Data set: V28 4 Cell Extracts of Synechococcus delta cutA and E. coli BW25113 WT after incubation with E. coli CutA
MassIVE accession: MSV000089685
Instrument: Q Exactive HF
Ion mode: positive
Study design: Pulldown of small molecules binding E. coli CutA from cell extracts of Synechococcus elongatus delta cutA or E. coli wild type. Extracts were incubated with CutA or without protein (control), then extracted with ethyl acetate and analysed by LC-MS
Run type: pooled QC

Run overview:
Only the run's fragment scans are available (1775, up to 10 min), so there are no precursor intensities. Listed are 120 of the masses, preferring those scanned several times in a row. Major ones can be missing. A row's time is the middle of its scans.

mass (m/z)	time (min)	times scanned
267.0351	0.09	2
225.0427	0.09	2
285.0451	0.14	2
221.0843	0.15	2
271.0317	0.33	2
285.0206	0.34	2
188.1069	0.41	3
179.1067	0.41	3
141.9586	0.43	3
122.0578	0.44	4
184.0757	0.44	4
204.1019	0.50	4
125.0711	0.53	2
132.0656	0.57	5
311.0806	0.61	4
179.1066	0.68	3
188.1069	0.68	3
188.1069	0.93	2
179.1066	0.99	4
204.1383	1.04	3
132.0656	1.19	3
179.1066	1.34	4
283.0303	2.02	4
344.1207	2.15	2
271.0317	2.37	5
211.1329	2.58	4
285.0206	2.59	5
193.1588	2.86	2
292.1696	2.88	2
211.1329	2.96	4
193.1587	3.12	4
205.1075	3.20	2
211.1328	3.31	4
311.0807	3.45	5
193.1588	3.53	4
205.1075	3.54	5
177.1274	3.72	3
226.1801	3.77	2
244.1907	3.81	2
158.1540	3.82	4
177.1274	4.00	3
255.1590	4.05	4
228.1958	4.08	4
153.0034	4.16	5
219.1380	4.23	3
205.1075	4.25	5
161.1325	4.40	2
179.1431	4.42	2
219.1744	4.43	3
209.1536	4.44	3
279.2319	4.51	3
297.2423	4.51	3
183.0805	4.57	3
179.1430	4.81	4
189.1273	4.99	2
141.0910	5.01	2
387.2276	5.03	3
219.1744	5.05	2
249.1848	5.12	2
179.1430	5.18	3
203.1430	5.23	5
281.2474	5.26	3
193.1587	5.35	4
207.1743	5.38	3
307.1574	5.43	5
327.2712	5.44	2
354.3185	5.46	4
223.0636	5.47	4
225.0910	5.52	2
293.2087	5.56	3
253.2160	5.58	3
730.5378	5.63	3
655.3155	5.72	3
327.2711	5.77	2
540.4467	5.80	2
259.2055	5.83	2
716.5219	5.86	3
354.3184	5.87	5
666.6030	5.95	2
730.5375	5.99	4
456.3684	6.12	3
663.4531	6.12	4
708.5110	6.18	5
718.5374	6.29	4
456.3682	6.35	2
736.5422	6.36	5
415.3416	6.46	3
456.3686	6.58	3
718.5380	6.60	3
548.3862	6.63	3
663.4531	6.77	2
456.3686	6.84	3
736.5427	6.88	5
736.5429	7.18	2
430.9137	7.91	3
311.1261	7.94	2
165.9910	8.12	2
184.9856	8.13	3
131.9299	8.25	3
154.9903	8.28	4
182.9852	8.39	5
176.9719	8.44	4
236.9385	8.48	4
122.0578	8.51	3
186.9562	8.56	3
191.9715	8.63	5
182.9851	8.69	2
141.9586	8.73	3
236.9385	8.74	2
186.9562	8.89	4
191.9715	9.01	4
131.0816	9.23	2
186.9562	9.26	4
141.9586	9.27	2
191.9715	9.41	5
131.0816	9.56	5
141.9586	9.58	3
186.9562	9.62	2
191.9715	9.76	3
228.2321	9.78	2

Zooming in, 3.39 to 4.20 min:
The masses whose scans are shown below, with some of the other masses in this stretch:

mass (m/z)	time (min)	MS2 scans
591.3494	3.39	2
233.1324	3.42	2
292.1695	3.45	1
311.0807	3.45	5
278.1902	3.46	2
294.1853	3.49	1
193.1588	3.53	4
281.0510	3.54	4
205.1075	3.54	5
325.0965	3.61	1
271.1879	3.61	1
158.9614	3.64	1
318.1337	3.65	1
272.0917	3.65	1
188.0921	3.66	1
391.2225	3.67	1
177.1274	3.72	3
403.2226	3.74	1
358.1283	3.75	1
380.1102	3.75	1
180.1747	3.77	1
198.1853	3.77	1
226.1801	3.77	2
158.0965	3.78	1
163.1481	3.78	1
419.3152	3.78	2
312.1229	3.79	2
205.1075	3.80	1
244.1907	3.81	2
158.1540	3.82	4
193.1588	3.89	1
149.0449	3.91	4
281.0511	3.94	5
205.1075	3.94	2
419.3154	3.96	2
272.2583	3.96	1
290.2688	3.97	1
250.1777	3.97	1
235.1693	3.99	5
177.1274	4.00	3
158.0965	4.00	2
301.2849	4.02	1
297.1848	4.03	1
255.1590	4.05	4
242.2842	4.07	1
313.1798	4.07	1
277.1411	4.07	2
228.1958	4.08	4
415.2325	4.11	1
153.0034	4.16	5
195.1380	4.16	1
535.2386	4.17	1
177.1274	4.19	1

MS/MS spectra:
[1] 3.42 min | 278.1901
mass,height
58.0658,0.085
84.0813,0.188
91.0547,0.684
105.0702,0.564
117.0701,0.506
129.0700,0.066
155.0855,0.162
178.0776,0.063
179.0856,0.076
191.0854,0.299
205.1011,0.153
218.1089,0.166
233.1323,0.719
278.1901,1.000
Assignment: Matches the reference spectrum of Amitriptyline. Formula C20H23N, ion [M+H]+, structure CN(C)CCC=C1c2ccccc2CCc2ccccc21.
Assigned peaks: 278.1901 C20H24N+ precursor; 233.1323 C18H17+ loss of C2H7N; 218.1089 C17H14+•; 205.1011 C16H13+ from *C=C1c2ccccc2CCc2ccccc21; 191.0854 C15H11+ loss of C5H13N; 179.0856 C14H11+ loss of C6H13N; 155.0855 C12H11+; 129.0700 C10H9+; 117.0701 C9H9+; 105.0702 C8H9+; 91.0547 C7H7+ benzyl/tropylium; 84.0813 C5H10N+; 58.0658 C3H8N+ dimethyliminium

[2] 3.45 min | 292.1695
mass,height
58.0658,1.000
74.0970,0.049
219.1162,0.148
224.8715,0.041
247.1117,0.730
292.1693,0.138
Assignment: [M+H]+ of C20H21NO; best candidate, uncertain: Cotriptyline, CN(C)CC(=O)C=C1c2ccccc2CCc2ccccc21. Confidence 0.52. Class: Dibenzocycloheptenes.
Assigned peaks: 292.1693 C20H22NO+ precursor; 247.1117 C18H15O+ loss of C2H7N; 74.0970 C4H12N+; 58.0658 C3H8N+
Possible structures for C20H21NO [M+H]+ (probability): Cotriptyline, CN(C)CC(=O)C=C1c2ccccc2CCc2ccccc21: 0.52; 2-(2,5-diphenylfuran-3-yl)-N,N-dimethylethanamine, CN(C)CCc1cc(-c2ccccc2)oc1-c1ccccc1: 0.24; something else: 0.24

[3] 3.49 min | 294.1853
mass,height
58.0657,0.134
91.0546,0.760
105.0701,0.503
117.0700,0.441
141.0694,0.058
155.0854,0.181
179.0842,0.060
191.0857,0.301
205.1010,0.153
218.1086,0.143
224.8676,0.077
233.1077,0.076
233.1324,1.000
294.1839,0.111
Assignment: Likely Amitriptylinoxide, C[N+](C)([O-])CCC=C1c2ccccc2CCc2ccccc21 (C20H23NO, [M+H]+). Confidence 0.81. Class: Dibenzocycloheptenes.
Assigned peaks: 294.1839 C20H24NO+ precursor; 233.1324 C18H17+ from *CCC=C1c2ccccc2CCc2ccccc21; 218.1086 C17H14+•; 205.1010 C16H13+ from *C=C1c2ccccc2CCc2ccccc21; 191.0857 C15H11+; 155.0854 C12H11+; 141.0694 C11H9+; 117.0700 C9H9+; 105.0701 C8H9+; 91.0546 C7H7+ benzyl/tropylium; 58.0657 C3H8N+ dimethyliminium
Possible structures for C20H23NO [M+H]+ (probability): Amitriptylinoxide, C[N+](C)([O-])CCC=C1c2ccccc2CCc2ccccc21: 0.81; something else: 0.19

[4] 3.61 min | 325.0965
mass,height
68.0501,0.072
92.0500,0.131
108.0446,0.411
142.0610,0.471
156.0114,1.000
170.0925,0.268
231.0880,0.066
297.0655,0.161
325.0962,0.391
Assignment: C13H17N4O4S+; most likely C13H16N4O4S as [M+H]+. No structure assigned. Confidence 1.00.
Assigned peaks: 325.0962 C13H17N4O4S+ precursor; 297.0655 C11H13N4O4S+ loss of C2H4; 231.0880 C11H11N4O2+ loss of C2H6O2S; 170.0925 C7H12N3O2+; 156.0114 C6H6NO2S+; 142.0610 C5H8N3O2+; 108.0446 C6H6NO+; 92.0500 C6H6N+; 68.0501 C4H6N+
Possible structures for C13H16N4O4S [M+H]+ (probability): CCOc1nc(NS(=O)(=O)c2ccc(N)cc2)cc(OC)n1 (in silico): 0.09; CCOc1cc(NS(=O)(=O)c2ccc(N)cc2)nc(OC)n1 (in silico): 0.05; CCOc1cc(OC)nc(NS(=O)(=O)c2ccc(N)cc2)n1 (in silico): 0.03; something else: 0.83

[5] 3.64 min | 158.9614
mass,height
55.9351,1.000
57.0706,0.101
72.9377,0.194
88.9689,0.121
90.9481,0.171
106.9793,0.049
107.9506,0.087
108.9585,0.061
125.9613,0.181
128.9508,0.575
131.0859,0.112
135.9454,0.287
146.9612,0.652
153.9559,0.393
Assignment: Reads as salt cluster ion. Confidence 0.80.

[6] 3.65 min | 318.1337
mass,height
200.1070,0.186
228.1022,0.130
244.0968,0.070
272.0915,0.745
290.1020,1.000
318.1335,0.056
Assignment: C17H20NO5+; most likely C17H19NO5 as [M+H]+. No structure assigned. Confidence 0.85.
Assigned peaks: 318.1335 C17H20NO5+ precursor; 290.1020 C15H16NO5+ loss of C2H4; 272.0915 C15H14NO4+ loss of C2H6O; 244.0968 C14H14NO3+ loss of C3H6O2; 228.1022 C14H14NO2+ loss of C3H6O3; 200.1070 C13H14NO+

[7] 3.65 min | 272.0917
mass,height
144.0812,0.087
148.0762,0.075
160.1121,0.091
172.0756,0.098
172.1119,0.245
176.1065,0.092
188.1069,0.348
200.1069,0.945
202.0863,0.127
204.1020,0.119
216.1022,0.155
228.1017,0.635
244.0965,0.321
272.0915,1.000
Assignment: Composition C15H14NO4+; not identified further. Confidence 0.99.
Assigned peaks: 272.0915 C15H14NO4+ precursor; 244.0965 C14H14NO3+ loss of CO; 228.1017 C14H14NO2+ loss of CO2; 216.1022 C13H14NO2+ loss of C2O2; 202.0863 C12H12NO2+ loss of C3H2O2; 200.1069 C13H14NO+ loss of C2O3; 188.1069 C12H14NO+ loss of C3O3; 172.1119 C12H14N+ loss of C3O4; 172.0756 C11H10NO+; 148.0762 C9H10NO+; 144.0812 C10H10N+

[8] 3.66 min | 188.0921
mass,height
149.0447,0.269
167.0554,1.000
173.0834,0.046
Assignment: Reads as siloxane background ion. Confidence 0.95.

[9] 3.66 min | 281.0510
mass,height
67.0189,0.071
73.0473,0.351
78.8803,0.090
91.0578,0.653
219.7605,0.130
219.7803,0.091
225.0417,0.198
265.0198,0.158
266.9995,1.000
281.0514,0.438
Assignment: Reads as siloxane background ion. Confidence 0.95.

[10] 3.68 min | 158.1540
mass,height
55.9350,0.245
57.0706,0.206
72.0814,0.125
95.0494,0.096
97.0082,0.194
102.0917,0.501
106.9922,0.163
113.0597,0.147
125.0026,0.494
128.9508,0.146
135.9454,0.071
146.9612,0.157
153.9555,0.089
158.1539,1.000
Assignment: C9H20NO+; most likely C9H19NO as [M+H]+. No structure assigned.

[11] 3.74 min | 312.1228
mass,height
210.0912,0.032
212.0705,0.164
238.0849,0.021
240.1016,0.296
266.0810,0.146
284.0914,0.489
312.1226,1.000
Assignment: C18H18NO4+; most likely C18H17NO4 as [M+H]+. No structure assigned. Confidence 0.95.
Assigned peaks: 312.1226 C18H18NO4+ precursor; 284.0914 C16H14NO4+ loss of C2H4; 266.0810 C16H12NO3+ loss of C2H6O; 240.1016 C15H14NO2+ loss of C3H4O2; 212.0705 C13H10NO2+; 210.0912 C14H12NO+

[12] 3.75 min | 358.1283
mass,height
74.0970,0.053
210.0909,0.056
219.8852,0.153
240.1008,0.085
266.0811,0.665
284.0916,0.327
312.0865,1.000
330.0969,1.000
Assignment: C19H20NO6+; most likely C19H19NO6 as [M+H]+. No structure assigned. Confidence 0.86.
Assigned peaks: 312.0865 C17H14NO5+ loss of C2H6O; 284.0916 C16H14NO4+ loss of C3H6O2; 266.0811 C16H12NO3+ loss of C3H8O3; 210.0909 C14H12NO+; 74.0970 C4H12N+
Possible structures for C19H19NO6 [M+H]+ (probability): CCOC(=O)c1cn2c(cc1=O)-c1cc3c(cc1CC2)OCC(O)CO3: 0.10; something else: 0.90

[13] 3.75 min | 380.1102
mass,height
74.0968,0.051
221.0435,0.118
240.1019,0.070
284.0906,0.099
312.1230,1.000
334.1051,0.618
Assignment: Comes out with scan 12, and together they fit one molecule, C19H19NO6, as [M+H]+ there and [M+Na]+ here. So this ion is probably C19H19NNaO6+.
Assigned peaks: 334.1051 C18H17NNaO4+ loss of CH2O2; 312.1230 C18H18NO4+ loss of CHNaO2; 284.0906 C14H15NNaO4+ loss of C5H4O2; 240.1019 C15H14NO2+; 221.0435 C9H10NaO5+; 74.0968 C4H12N+

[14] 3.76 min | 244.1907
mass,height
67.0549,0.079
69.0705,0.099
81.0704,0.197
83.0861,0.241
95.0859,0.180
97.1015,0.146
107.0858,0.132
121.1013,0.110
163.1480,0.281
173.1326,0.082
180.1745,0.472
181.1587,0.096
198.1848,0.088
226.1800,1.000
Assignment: C13H26NO3+; most likely C13H25NO3 as [M+H]+. No structure assigned. Confidence 0.98. Class: Fatty Acyls.
Assigned peaks: 226.1800 C13H24NO2+ loss of H2O; 198.1848 C12H24NO+ loss of CH2O2; 181.1587 C12H21O+ loss of CH5NO2; 180.1745 C12H22N+ loss of CH2O2 + H2O; 173.1326 C13H17+; 163.1480 C12H19+; 121.1013 C9H13+; 107.0858 C8H11+; 97.1015 C7H13+; 95.0859 C7H11+; 83.0861 C6H11+; 81.0704 C6H9+; 69.0705 C5H9+; 67.0549 C5H7+
Possible structures for C13H25NO3 [M+H]+ (probability): 13-amino-13-oxotridecanoic acid, NC(=O)CCCCCCCCCCCC(=O)O (in silico): 0.21; something else: 0.79

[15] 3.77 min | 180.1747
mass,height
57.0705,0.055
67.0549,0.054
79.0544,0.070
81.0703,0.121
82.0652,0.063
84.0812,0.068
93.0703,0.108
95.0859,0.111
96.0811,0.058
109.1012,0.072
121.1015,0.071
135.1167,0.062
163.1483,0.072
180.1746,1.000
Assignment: Composition C12H22N+; not identified further. Possibly formed in the source. Confidence 1.00.
Assigned peaks: 180.1746 C12H22N+ precursor; 163.1483 C12H19+ loss of NH3; 135.1167 C10H15+ loss of C2H7N; 121.1015 C9H13+ loss of C3H9N; 109.1012 C8H13+ loss of C4H9N; 96.0811 C6H10N+ loss of C6H12; 95.0859 C7H11+ loss of C5H11N; 93.0703 C7H9+ loss of C5H13N; 84.0812 C5H10N+ loss of C7H12; 82.0652 C5H8N+ loss of C7H14; 81.0703 C6H9+ loss of C6H13N; 79.0544 C6H7+; 67.0549 C5H7+; 57.0705 C4H9+

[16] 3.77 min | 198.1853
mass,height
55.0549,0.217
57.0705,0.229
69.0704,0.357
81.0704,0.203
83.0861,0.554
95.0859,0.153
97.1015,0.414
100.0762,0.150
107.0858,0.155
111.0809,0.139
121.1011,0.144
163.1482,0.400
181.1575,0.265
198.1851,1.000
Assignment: Composition C12H24NO+; not identified further. Confidence 1.00. Class: Fatty Acyls.
Assigned peaks: 198.1851 C12H24NO+ precursor; 163.1482 C12H19+ loss of H2O + NH3; 121.1011 C9H13+; 111.0809 C7H11O+ loss of C5H13N; 107.0858 C8H11+; 100.0762 C5H10NO+ loss of C7H14; 97.1015 C7H13+; 95.0859 C7H11+; 83.0861 C6H11+; 81.0704 C6H9+; 69.0704 C5H9+; 57.0705 C4H9+; 55.0549 C4H7+

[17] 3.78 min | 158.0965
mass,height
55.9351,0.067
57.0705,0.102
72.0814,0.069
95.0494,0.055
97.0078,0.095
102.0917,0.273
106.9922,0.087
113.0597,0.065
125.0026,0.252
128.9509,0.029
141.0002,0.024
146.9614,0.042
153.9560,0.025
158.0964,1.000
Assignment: Formula: undetermined. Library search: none.

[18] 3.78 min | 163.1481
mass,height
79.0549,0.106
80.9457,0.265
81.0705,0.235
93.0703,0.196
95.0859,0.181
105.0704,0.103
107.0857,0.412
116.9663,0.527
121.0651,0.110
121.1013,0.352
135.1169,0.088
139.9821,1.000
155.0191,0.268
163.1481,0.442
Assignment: Composition C12H19+; not identified further.

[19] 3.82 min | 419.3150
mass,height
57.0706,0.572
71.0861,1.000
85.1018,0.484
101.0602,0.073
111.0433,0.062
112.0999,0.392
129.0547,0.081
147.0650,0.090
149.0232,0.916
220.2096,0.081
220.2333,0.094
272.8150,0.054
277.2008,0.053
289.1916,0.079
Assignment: C26H43O4+; most likely C26H42O4 as [M+H]+. No structure assigned. Confidence 0.94. Class: Benzene and substituted derivatives.
Assigned peaks: 149.0232 C8H5O3+; 147.0650 C6H11O4+; 129.0547 C6H9O3+; 101.0602 C5H9O2+; 85.1018 C6H13+; 71.0861 C5H11+; 57.0706 C4H9+

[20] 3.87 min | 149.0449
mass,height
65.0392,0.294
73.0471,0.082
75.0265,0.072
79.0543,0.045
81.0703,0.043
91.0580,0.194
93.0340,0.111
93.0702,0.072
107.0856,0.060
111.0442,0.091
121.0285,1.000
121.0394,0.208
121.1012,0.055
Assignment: Fragments with one fitting formula: 111.0442 C6H7O2+. Formula: undetermined. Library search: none.

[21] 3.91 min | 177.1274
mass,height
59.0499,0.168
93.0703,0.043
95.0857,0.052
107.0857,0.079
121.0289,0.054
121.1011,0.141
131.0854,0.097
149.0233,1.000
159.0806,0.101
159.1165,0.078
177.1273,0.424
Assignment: Composition C12H17O+; not identified further. Some main peaks are unassigned, so the spectrum may be mixed.

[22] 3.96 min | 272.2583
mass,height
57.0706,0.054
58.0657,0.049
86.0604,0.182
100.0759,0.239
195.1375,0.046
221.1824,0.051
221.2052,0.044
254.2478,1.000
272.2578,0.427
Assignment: C16H34NO2+; most likely C16H33NO2 as [M+H]+. No structure assigned. Confidence 0.79.
Assigned peaks: 272.2578 C16H34NO2+ precursor; 254.2478 C16H32NO+ loss of H2O; 100.0759 C5H10NO+; 86.0604 C4H8NO+; 58.0657 C3H8N+; 57.0706 C4H9+
Possible structures for C16H33NO2 [M+H]+ (probability): CCCCCCCCCCCCN1CCOC(O)C1 (in silico): 0.11; something else: 0.89

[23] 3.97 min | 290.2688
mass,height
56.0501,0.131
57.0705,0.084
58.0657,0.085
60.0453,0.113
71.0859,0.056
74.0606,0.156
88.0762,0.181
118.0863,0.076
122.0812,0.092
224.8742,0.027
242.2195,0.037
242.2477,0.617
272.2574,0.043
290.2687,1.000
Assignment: C16H36NO3+; most likely C16H35NO3 as [M+H]+. No structure assigned. Confidence 0.89. Class: Organonitrogen compounds.
Assigned peaks: 290.2687 C16H36NO3+ precursor; 242.2477 C15H32NO+ loss of CH4O2; 122.0812 C4H12NO3+; 118.0863 C5H12NO2+; 88.0762 C4H10NO+; 74.0606 C3H8NO+; 71.0859 C5H11+; 60.0453 C2H6NO+; 58.0657 C3H8N+; 57.0705 C4H9+; 56.0501 C3H6N+
Possible structures for C16H35NO3 [M+H]+ (probability): N,N-bis(2-hydroxyethyl)dodecan-1-amine oxide, CCCCCCCCCCCC[N+]([O-])(CCO)CCO: 0.49; something else: 0.51

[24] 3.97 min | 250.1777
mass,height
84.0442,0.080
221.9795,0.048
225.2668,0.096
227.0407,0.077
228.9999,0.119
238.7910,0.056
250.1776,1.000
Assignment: Composition C13H25NNaO2+; not identified further. This ion alone may not settle the call.

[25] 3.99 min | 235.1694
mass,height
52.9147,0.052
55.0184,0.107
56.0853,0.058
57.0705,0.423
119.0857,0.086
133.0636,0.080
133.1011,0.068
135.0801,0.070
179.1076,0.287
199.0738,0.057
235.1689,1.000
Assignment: Likely 3,5-Ditert-butyl-4-hydroxybenzaldehyde, CC(C)(C)c1cc(C=O)cc(C(C)(C)C)c1O (C15H22O2, [M+H]+). Confidence 0.75.
Assigned peaks: 235.1689 C15H23O2+ precursor; 179.1076 C11H15O2+ from *c1cc(C=O)cc(C(C)(C)C)c1O; 135.0801 C9H11O+; 133.1011 C10H13+; 119.0857 C9H11+; 57.0705 C4H9+ from *C(C)(C)C; 55.0184 C3H3O+
Possible structures for C15H22O2 [M+H]+ (probability): 3,5-Ditert-butyl-4-hydroxybenzaldehyde, CC(C)(C)c1cc(C=O)cc(C(C)(C)C)c1O: 0.75; 3,5-Di-tert-butylsalicylaldehyde, CC(C)(C)c1cc(C=O)c(O)c(C(C)(C)C)c1: 0.04; something else: 0.21

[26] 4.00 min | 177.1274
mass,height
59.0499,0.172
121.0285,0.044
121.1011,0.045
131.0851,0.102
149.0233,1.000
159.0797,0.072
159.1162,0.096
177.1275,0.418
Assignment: Composition C12H17O+; not identified further. A better scan would help confirm this. Some main peaks are unassigned, so the spectrum may be mixed.

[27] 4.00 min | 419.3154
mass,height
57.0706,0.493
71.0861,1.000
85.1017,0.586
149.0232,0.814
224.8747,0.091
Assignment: C26H43O4+; most likely C26H42O4 as [M+H]+. No structure assigned. Confidence 0.98.
Assigned peaks: 149.0232 C8H5O3+; 85.1017 C6H13+; 71.0861 C5H11+; 57.0706 C4H9+

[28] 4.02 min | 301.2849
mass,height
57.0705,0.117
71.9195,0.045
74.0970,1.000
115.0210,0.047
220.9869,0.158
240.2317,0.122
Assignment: Ion formula probably C17H37N2O2+. Confidence 0.66.
Assigned peaks: 74.0970 C4H12N+; 57.0705 C4H9+

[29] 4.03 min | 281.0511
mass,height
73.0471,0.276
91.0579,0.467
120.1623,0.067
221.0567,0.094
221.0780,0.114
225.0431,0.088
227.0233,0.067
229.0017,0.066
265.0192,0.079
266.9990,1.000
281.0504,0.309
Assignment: Reads as siloxane background ion. Confidence 0.95.

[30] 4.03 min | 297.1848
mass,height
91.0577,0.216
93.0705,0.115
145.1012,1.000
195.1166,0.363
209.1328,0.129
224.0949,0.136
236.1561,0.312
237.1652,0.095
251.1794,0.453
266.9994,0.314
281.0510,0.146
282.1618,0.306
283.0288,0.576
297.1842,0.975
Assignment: Composition C20H25O2+; not identified further. Confidence 0.98.
Assigned peaks: 297.1842 C20H25O2+ precursor; 282.1618 C19H22O2+•; 251.1794 C19H23+ loss of CH2O2; 237.1652 C18H21+ loss of C2H4O2; 236.1561 C18H20+•; 209.1328 C16H17+ loss of C4H8O2; 195.1166 C15H15+; 145.1012 C11H13+; 93.0705 C7H9+

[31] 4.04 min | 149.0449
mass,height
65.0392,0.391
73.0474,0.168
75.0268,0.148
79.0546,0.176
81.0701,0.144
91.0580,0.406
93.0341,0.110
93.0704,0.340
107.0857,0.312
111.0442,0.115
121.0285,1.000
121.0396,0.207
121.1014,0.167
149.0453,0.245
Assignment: Fragments with one fitting formula: 121.0396 C6H5N2O+, 111.0442 C6H7O2+, 79.0546 C6H7+. Formula: undetermined. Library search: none.

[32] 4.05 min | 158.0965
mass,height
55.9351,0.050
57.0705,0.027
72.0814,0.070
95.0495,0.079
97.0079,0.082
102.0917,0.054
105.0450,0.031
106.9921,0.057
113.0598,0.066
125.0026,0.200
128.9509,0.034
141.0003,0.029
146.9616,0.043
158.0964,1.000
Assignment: Fragments with one fitting formula: 57.0705 C4H9+. Formula: undetermined. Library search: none.

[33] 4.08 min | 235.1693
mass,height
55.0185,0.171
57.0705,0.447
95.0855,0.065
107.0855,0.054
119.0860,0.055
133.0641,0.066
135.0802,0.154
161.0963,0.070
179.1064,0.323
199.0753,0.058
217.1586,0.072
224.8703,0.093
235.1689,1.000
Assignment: C15H23O2+; most likely C15H22O2 as [M+H]+. No structure assigned. Confidence 0.95.
Assigned peaks: 235.1689 C15H23O2+ precursor; 217.1586 C15H21O+ loss of H2O; 179.1064 C11H15O2+ loss of C4H8; 161.0963 C11H13O+ loss of C4H10O; 135.0802 C9H11O+; 133.0641 C9H9O+; 119.0860 C9H11+; 107.0855 C8H11+; 95.0855 C7H11+; 57.0705 C4H9+; 55.0185 C3H3O+
Possible structures for C15H22O2 [M+H]+ (probability): 3,5-Ditert-butyl-4-hydroxybenzaldehyde, CC(C)(C)c1cc(C=O)cc(C(C)(C)C)c1O: 0.26; 3,5-Di-tert-butylsalicylaldehyde, CC(C)(C)c1cc(C=O)c(O)c(C(C)(C)C)c1: 0.03; Petasol, C=C(C)C1CC2(C)C(=CC1=O)CCC(O)C2C: 0.03; something else: 0.68

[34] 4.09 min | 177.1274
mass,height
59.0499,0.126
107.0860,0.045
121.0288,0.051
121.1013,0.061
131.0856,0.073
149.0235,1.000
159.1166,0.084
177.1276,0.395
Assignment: Composition C12H17O+; not identified further. Some main peaks are unassigned, so the spectrum may be mixed.

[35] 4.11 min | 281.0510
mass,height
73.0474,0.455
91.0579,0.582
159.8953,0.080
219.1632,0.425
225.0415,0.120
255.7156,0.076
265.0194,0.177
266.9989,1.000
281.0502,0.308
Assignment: Reads as siloxane background ion. Confidence 0.95.

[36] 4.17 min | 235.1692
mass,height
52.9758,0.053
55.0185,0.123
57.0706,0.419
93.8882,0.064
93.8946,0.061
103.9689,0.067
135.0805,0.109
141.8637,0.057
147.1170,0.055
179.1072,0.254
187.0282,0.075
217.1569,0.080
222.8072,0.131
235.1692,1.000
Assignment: Losses from the precursor: C4H8 to 179.1072. Fragments with one fitting formula: 147.1170 C11H15+, 135.0805 C9H11O+. Formula: undetermined. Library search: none.

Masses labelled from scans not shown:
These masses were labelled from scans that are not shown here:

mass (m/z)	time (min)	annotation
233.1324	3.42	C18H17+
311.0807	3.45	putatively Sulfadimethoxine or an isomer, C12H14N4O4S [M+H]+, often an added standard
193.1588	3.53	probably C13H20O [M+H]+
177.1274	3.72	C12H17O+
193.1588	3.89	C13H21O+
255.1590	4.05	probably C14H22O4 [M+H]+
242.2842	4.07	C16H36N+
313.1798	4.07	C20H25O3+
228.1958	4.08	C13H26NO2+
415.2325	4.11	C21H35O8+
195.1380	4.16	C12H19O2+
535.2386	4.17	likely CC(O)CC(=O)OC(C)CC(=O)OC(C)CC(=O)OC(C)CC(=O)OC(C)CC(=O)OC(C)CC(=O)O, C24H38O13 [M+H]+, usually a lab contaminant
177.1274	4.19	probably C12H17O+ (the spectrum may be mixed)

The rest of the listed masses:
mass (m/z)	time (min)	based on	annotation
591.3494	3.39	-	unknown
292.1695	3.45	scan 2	tentatively Cotriptyline, C20H21NO [M+H]+
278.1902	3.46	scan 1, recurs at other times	putatively Amitriptyline, C20H23N [M+H]+ (perhaps background, or a peak's tail)
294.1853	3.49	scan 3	likely Amitriptylinoxide, C20H23NO [M+H]+
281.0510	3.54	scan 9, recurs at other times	probably a siloxane background ion (perhaps background, or a peak's tail)
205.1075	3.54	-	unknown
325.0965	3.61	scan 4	probably C13H16N4O4S [M+H]+
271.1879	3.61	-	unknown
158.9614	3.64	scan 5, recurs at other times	probably a salt cluster ion (perhaps background, or a peak's tail)
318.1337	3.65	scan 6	probably C17H19NO5 [M+H]+
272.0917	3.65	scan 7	C15H14NO4+
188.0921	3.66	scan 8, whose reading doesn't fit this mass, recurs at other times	unknown (perhaps background, or a peak's tail)
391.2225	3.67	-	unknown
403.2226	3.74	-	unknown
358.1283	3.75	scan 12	probably C19H19NO6 [M+H]+
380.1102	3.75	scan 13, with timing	probably [M+Na]+ of the molecule that gives 358.1283 (C19H19NO6)
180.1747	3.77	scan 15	C12H22N+
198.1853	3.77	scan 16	C12H24NO+
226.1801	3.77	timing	probably [M+H-H2O]+ of the molecule that gives 244.1907 (C13H25NO3)
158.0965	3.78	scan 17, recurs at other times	unknown (perhaps background, or a peak's tail)
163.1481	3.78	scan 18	probably C12H19+
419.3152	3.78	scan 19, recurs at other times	probably C26H42O4 [M+H]+ (perhaps background, or a peak's tail)
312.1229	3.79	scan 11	probably C18H17NO4 [M+H]+
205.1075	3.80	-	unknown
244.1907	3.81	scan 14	probably C13H25NO3 [M+H]+
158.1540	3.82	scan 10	probably C9H19NO [M+H]+
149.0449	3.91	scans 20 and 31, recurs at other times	unknown (perhaps background, or a peak's tail)
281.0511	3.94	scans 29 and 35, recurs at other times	probably a siloxane background ion (perhaps background, or a peak's tail)
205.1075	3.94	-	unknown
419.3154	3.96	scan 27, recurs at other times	probably C26H42O4 [M+H]+ (perhaps background, or a peak's tail)
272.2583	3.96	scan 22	probably C16H33NO2 [M+H]+
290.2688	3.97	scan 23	probably C16H35NO3 [M+H]+
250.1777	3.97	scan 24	probably C13H25NNaO2+
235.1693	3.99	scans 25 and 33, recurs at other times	likely 3,5-Ditert-butyl-4-hydroxybenzaldehyde, C15H22O2 [M+H]+, usually a lab contaminant (perhaps background, or a peak's tail)
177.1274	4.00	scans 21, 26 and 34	probably C12H17O+ (the spectrum may be mixed)
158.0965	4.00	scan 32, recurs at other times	unknown (perhaps background, or a peak's tail)
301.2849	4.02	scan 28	tentatively C17H37N2O2+
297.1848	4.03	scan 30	C20H25O2+
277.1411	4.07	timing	probably [M+Na]+ of the molecule that gives 255.1590 (C14H22O4)
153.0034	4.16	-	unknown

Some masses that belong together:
- At 3.75 min, 2 masses probably come from one molecule, C19H19NO6: 358.1283 [M+H]+ and 380.1102 [M+Na]+.
- At 3.81 min, 2 masses probably come from one molecule, C13H25NO3: 244.1907 [M+H]+ and 226.1801 [M+H-H2O]+.
- At 4.05 min, 2 masses probably come from one molecule, C14H22O4: 255.1590 [M+H]+ and 277.1411 [M+Na]+.